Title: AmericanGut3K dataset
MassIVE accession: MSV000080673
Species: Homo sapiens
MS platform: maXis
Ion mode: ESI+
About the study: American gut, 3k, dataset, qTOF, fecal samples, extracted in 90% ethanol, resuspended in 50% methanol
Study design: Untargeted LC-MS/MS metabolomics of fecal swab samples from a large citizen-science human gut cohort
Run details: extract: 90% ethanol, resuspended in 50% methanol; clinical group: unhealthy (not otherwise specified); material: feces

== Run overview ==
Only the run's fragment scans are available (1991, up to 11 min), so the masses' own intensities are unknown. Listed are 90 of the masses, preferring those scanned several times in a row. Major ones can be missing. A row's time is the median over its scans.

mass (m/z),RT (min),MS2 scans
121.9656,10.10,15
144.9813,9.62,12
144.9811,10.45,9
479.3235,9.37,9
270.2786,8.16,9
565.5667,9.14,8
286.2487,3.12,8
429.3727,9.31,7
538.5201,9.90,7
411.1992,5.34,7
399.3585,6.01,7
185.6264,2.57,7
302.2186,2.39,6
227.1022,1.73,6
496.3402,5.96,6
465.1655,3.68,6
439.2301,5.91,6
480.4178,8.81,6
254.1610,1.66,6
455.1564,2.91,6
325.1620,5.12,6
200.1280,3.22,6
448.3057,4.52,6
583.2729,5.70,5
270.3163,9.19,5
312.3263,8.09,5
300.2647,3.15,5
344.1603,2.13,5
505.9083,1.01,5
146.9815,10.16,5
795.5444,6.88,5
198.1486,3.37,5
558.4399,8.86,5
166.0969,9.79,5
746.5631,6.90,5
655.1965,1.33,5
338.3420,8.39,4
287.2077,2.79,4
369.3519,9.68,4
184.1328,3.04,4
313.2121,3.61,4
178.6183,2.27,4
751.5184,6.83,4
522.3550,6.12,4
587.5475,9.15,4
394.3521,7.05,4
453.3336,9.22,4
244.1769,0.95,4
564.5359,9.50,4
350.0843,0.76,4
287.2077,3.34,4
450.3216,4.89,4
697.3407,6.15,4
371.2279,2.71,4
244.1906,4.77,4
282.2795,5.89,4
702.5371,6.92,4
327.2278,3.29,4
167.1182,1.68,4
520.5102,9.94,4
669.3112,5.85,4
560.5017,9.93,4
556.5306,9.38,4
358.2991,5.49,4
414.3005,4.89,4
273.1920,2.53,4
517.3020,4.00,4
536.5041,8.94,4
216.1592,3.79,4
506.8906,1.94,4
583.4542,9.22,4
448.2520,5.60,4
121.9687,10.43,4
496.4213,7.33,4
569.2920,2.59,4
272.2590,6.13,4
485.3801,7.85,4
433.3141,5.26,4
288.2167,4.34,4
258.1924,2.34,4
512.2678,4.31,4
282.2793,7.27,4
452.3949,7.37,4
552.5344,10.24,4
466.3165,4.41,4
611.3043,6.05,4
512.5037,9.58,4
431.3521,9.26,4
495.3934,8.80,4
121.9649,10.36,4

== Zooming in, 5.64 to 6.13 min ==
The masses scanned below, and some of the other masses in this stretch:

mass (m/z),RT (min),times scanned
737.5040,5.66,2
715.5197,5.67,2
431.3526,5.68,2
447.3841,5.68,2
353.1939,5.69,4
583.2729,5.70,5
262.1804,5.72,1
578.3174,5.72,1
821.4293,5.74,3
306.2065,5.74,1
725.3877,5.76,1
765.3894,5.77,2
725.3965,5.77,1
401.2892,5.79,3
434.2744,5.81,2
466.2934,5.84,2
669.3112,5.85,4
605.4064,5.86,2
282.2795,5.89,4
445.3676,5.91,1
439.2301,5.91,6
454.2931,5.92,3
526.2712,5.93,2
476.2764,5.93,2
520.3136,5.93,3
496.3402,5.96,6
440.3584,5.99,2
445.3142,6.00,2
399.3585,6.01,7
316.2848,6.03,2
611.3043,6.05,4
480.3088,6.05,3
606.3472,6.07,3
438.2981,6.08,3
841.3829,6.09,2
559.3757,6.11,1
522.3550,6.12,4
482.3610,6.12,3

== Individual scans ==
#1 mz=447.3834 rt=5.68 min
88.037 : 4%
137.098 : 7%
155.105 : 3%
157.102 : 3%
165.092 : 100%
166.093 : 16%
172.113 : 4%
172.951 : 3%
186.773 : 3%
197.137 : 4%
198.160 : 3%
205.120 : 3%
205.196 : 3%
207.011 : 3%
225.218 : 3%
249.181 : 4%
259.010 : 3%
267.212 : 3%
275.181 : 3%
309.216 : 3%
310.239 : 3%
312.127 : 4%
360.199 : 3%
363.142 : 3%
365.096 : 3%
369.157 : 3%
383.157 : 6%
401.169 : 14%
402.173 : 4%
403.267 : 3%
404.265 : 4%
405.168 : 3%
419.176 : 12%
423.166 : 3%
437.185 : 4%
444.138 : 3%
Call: C29H51O3+; most likely C29H50O3 as [M+H]+. No structure assigned.

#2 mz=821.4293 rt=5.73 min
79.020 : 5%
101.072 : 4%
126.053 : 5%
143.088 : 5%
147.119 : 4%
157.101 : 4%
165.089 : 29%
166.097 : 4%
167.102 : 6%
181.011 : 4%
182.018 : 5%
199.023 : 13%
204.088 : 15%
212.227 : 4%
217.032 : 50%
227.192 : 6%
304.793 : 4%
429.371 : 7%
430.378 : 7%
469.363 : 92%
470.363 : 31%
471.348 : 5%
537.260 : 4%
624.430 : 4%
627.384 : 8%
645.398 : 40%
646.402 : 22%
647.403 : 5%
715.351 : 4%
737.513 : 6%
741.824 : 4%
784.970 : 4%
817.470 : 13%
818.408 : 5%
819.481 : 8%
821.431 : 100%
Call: Ion formula C41H66NaO15+; adduct and structure open.
Peak assignments: 821.431 C41H66NaO15+ precursor | 469.363 C29H50NaO3+ | 217.032 C6H10NaO7+ | 199.023 C8H7O6+ | 181.011 C6H6NaO5+ | 165.089 C10H13O2+ | 157.101 C12H13+

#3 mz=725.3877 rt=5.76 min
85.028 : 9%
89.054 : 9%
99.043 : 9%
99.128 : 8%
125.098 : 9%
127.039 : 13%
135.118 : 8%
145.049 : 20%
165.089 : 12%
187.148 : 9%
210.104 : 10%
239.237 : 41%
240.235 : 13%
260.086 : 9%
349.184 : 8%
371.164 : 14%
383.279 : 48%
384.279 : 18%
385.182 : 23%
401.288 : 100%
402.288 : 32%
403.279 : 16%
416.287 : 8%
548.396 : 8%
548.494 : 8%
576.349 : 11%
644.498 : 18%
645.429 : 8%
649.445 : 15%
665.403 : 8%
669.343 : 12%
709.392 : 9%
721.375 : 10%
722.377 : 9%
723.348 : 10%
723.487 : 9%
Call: Small ions: 127.039 C6H7O3+, 85.028 C4H5O2+.

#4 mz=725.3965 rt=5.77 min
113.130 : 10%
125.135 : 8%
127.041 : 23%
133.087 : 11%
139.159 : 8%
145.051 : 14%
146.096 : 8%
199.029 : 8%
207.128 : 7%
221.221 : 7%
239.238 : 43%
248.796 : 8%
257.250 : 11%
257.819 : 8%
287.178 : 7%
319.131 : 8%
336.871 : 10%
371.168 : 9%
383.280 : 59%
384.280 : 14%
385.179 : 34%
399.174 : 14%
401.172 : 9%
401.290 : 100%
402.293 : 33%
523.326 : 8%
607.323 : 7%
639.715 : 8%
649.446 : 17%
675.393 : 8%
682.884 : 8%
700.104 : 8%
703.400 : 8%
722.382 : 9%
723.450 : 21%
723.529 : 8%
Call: Ion formula C34H61O16+; adduct and structure open.

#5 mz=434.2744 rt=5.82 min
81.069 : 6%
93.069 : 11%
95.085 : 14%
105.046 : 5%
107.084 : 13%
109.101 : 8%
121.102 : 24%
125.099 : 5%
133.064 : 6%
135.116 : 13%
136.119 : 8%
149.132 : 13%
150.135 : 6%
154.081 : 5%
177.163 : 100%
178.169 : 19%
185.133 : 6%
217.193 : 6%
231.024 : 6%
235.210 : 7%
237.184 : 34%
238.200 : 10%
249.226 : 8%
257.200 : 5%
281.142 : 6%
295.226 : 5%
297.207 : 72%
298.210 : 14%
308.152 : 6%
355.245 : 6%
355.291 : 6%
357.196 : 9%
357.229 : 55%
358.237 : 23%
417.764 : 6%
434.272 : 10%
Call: C21H40NO8+; most likely C21H36O8 as [M+NH4]+. No structure assigned.
Peak assignments: 434.272 C21H40NO8+ precursor | 355.245 C20H35O5+ (loss of CH5NO3) | 297.207 C17H29O4+ (loss of C4H11NO4) | 295.226 C18H31O3+ (loss of C3H9NO5) | 237.184 C15H25O2+ (loss of C6H15NO6) | 185.133 C14H17+ | 177.163 C13H21+ | 149.132 C11H17+ | 135.116 C10H15+ | 133.064 C9H9O+ | 121.102 C9H13+ | 109.101 C8H13+ | 107.084 C8H11+ | 95.085 C7H11+ | 93.069 C7H9+ | 81.069 C6H9+
Candidates for C21H36O8 [M+NH4]+, with the chance of each: [7-acetyloxy-4,4-bis(3-acetyloxypropyl)heptyl] acetate, CC(=O)OCCCC(CCCOC(C)=O)(CCCOC(C)=O)CCCOC(C)=O: 7% | [(2S,3S,4R)-2,3,4-triacetyloxytridecyl] acetate, CCCCCCCCCC(OC(C)=O)C(OC(C)=O)C(COC(C)=O)OC(C)=O: 5% | something else: 88%

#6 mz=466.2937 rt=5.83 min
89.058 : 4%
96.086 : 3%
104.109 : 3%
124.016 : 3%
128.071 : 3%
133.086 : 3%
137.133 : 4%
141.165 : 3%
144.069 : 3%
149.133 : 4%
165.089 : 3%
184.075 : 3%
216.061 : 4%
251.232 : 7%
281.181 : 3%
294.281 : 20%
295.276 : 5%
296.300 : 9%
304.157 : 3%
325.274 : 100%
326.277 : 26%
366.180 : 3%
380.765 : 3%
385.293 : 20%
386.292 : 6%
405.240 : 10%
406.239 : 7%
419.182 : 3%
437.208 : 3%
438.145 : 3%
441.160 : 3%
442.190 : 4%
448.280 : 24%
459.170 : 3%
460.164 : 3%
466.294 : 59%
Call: lysophosphatidylethanolamine; LPE 17:1; C22H44NO7P; [M+H]+.
Peak assignments: 466.294 C22H45NO7P+ precursor | 448.280 C22H43NO6P+ (loss of H2O) | 405.240 C20H38O6P+ (loss of C2H7NO) | 325.274 C20H37O3+ (loss of C2H8NO4P) | 216.061 C5H15NO6P+

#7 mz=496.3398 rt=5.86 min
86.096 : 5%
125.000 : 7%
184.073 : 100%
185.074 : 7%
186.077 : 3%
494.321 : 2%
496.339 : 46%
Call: Ion formula C24H51NO7P+; adduct and structure open.
Peak assignments: 496.339 C24H51NO7P+ precursor | 184.073 C5H15NO4P+ | 125.000 C2H6O4P+ | 86.096 C5H12N+

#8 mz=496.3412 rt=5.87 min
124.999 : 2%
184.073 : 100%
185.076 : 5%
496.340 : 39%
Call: Ion formula C24H51NO7P+; adduct and structure open.
Peak assignments: 496.340 C24H51NO7P+ precursor | 184.073 C5H15NO4P+

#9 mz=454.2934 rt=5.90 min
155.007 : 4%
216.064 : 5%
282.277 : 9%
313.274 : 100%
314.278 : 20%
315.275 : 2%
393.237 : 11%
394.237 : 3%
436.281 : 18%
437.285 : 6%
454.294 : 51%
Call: Fragments are those of a lysophosphatidylethanolamine. Mass fits LPE 16:0, C21H44NO7P, as [M+H]+. Branching and the place of the chain on the backbone are not determined.
Peak assignments: 454.294 C21H45NO7P+ precursor | 436.281 C21H43NO6P+ (loss of H2O) | 393.237 C19H38O6P+ (loss of C2H7NO) | 313.274 C19H37O3+ (loss of C2H8NO4P) | 282.277 C18H36NO+ (loss of C3H9O6P)

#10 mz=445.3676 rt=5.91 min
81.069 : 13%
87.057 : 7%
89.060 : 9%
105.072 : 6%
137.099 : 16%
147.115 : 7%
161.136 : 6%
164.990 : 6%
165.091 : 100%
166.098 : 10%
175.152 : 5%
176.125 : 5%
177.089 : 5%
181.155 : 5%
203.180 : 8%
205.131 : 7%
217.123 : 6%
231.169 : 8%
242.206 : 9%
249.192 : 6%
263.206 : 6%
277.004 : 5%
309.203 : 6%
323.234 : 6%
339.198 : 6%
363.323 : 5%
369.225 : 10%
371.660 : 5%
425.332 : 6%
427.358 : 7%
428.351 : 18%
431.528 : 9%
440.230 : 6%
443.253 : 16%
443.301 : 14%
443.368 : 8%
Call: Best ion formula, uncertain: C29H49O3+. Likely class: Prenol lipids.
Peak assignments: 363.323 C24H43O2+ (loss of C5H6O) | 166.098 C10H14O2+• | 165.091 C10H13O2+ | 147.115 C11H15+ | 81.069 C6H9+

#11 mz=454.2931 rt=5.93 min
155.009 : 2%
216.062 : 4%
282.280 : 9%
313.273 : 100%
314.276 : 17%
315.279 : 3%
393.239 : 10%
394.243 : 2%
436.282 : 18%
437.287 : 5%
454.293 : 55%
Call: [M+H]+ of LPE 16:0, C21H44NO7P (rule-based lipid annotation).
Peak assignments: 454.293 C21H45NO7P+ precursor | 436.282 C21H43NO6P+ (loss of H2O) | 393.239 C19H38O6P+ (loss of C2H7NO) | 313.273 C19H37O3+ (loss of C2H8NO4P) | 216.062 C5H15NO6P+

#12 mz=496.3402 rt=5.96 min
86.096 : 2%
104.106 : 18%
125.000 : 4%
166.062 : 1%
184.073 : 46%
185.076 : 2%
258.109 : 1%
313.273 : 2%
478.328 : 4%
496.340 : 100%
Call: Lipid: LPC 16:0 (C24H50NO7P, [M+H]+).
Peak assignments: 496.340 C24H51NO7P+ precursor | 478.328 C24H49NO6P+ (loss of H2O) | 313.273 C19H37O3+ (loss of C5H14NO4P) | 184.073 C5H15NO4P+ | 125.000 C2H6O4P+ | 104.106 C5H14NO+ | 86.096 C5H12N+

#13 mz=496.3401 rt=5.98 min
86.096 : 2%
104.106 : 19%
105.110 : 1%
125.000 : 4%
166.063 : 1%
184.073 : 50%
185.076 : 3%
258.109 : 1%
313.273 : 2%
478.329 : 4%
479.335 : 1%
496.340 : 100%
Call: lysophosphatidylcholine; LPC 16:0; C24H50NO7P; [M+H]+. Branching and the place of the chain on the backbone are not determined.
Peak assignments: 496.340 C24H51NO7P+ precursor | 478.329 C24H49NO6P+ (loss of H2O) | 313.273 C19H37O3+ (loss of C5H14NO4P) | 184.073 C5H15NO4P+ | 125.000 C2H6O4P+ | 104.106 C5H14NO+ | 86.096 C5H12N+

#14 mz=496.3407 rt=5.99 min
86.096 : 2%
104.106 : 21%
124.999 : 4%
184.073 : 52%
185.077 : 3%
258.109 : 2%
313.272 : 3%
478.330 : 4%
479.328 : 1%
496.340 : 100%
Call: LPC 16:0, C24H50NO7P, [M+H]+; lysophosphatidylcholine by its class-specific fragments.
Peak assignments: 496.340 C24H51NO7P+ precursor | 478.330 C24H49NO6P+ (loss of H2O) | 313.272 C19H37O3+ (loss of C5H14NO4P) | 184.073 C5H15NO4P+ | 124.999 C2H6O4P+ | 104.106 C5H14NO+ | 86.096 C5H12N+

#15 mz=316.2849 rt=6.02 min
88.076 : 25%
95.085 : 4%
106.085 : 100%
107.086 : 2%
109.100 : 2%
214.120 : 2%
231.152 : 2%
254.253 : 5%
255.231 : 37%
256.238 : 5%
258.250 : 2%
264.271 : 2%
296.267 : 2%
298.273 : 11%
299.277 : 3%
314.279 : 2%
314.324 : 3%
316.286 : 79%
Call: Level 3: related to the [M+H]+ ion of Lauryl diethanolamide, CCCCCCCCCCCC(=O)N(CCO)CCO, with +C2H4 (+28.0313 Da). That gives C18H37NO3 ([M+H]+). The link is tentative.
Peak assignments: 316.286 C18H38NO3+ precursor | 298.273 C18H36NO2+ (loss of H2O) | 255.231 C16H31O2+ (loss of C2H7NO) | 109.100 C8H13+ | 106.085 C4H12NO2+ | 95.085 C7H11+ | 88.076 C4H10NO+

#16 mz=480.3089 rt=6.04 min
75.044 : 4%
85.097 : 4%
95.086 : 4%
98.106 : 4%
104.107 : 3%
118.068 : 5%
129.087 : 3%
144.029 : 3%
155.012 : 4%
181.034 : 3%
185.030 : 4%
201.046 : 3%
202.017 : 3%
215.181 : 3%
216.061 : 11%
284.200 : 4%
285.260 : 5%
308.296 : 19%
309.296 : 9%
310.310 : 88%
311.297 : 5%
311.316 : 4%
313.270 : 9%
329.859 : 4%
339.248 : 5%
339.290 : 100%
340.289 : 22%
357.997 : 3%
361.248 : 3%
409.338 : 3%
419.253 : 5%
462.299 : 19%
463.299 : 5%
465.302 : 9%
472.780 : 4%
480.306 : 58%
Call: Lipid: LPE 18:1 (C23H46NO7P, [M+H]+). Double-bond position and branching are not determined.
Peak assignments: 480.306 C23H47NO7P+ precursor | 462.299 C23H45NO6P+ (loss of H2O) | 419.253 C21H40O6P+ (loss of C2H7NO) | 310.310 C20H40NO+ (loss of C3H7O6P)

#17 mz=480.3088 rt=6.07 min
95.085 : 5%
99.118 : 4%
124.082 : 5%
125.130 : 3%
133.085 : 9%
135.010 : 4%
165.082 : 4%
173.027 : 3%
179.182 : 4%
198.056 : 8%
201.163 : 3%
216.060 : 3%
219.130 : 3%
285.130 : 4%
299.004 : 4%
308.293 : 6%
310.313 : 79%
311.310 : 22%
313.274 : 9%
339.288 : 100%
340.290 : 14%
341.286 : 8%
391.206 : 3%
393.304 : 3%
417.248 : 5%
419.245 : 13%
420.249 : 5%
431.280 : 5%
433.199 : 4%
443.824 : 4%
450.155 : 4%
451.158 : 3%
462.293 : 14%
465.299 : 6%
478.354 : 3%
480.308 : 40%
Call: Lipid: LPE 18:1 (C23H46NO7P, [M+H]+).
Peak assignments: 480.308 C23H47NO7P+ precursor | 339.288 C21H39O3+ (loss of C2H8NO4P) | 313.274 C19H37O3+ (loss of C4H10NO4P) | 308.293 C20H38NO+ (loss of C3H9O6P) | 133.085 C6H13O3+ | 95.085 C7H11+

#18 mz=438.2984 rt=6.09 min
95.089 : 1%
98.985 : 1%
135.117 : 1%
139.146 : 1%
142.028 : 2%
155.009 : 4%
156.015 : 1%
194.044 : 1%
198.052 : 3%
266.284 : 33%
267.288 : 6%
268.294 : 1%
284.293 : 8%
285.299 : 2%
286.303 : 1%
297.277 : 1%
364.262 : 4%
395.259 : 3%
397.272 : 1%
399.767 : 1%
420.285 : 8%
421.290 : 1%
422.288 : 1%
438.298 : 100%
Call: C21H45NO6P+; most likely C21H44NO6P as [M+H]+. No structure assigned.
Peak assignments: 438.298 C21H45NO6P+ precursor | 420.285 C21H43NO5P+ (loss of H2O) | 284.293 C18H38NO+ (loss of C3H7O5P) | 266.284 C18H36N+ (loss of C3H9O6P) | 198.052 C5H13NO5P+

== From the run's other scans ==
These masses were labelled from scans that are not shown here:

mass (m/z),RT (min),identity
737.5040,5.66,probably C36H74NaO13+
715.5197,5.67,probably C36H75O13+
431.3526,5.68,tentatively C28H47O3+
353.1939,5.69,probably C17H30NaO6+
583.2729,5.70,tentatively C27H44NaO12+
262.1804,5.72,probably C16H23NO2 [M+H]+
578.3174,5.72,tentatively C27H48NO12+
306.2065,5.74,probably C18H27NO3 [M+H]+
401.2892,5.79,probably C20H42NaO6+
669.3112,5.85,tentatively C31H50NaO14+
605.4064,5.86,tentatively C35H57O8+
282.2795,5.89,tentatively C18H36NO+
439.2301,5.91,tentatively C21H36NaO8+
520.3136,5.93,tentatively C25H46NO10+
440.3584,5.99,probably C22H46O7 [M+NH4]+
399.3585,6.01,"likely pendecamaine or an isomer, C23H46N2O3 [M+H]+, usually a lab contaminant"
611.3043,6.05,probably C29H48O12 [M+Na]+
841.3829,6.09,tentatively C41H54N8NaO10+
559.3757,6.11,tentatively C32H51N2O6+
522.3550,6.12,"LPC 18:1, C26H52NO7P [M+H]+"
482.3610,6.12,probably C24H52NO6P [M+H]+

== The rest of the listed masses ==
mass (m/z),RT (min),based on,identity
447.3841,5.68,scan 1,probably C29H50O3 [M+H]+
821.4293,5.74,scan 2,C41H66NaO15+
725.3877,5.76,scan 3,unknown
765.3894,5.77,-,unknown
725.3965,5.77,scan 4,probably C34H61O16+
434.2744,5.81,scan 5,probably C21H36O8 [M+NH4]+
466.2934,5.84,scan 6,"LPE 17:1, C22H44NO7P [M+H]+"
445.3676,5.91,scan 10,tentatively C29H49O3+
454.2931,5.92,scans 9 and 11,"LPE 16:0, C21H44NO7P [M+H]+"
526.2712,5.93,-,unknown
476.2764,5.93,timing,probably [M+Na]+ of the molecule that gives 454.2931 (LPE 16:0)
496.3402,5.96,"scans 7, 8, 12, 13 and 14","LPC 16:0, C24H50NO7P [M+H]+"
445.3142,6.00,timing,probably [M+Na]+ of the molecule that gives 440.3584 (C22H46O7)
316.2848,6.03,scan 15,probably C18H37NO3 [M+H]+
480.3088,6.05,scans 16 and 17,"LPE 18:1, C23H46NO7P [M+H]+"
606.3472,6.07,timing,probably [M+NH4]+ of the molecule that gives 611.3043 (C29H48O12)
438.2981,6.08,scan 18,probably C21H44NO6P [M+H]+

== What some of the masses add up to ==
- At 5.92 min, 2 masses probably come from one molecule, LPE 16:0 (C21H44NO7P): 454.2931 [M+H]+ and 476.2764 [M+Na]+.
- At 5.99 min, 2 masses probably come from one molecule, C22H46O7: 440.3584 [M+NH4]+ and 445.3142 [M+Na]+.
- At 6.05 min, 2 masses probably come from one molecule, C29H48O12: 611.3043 [M+Na]+ and 606.3472 [M+NH4]+.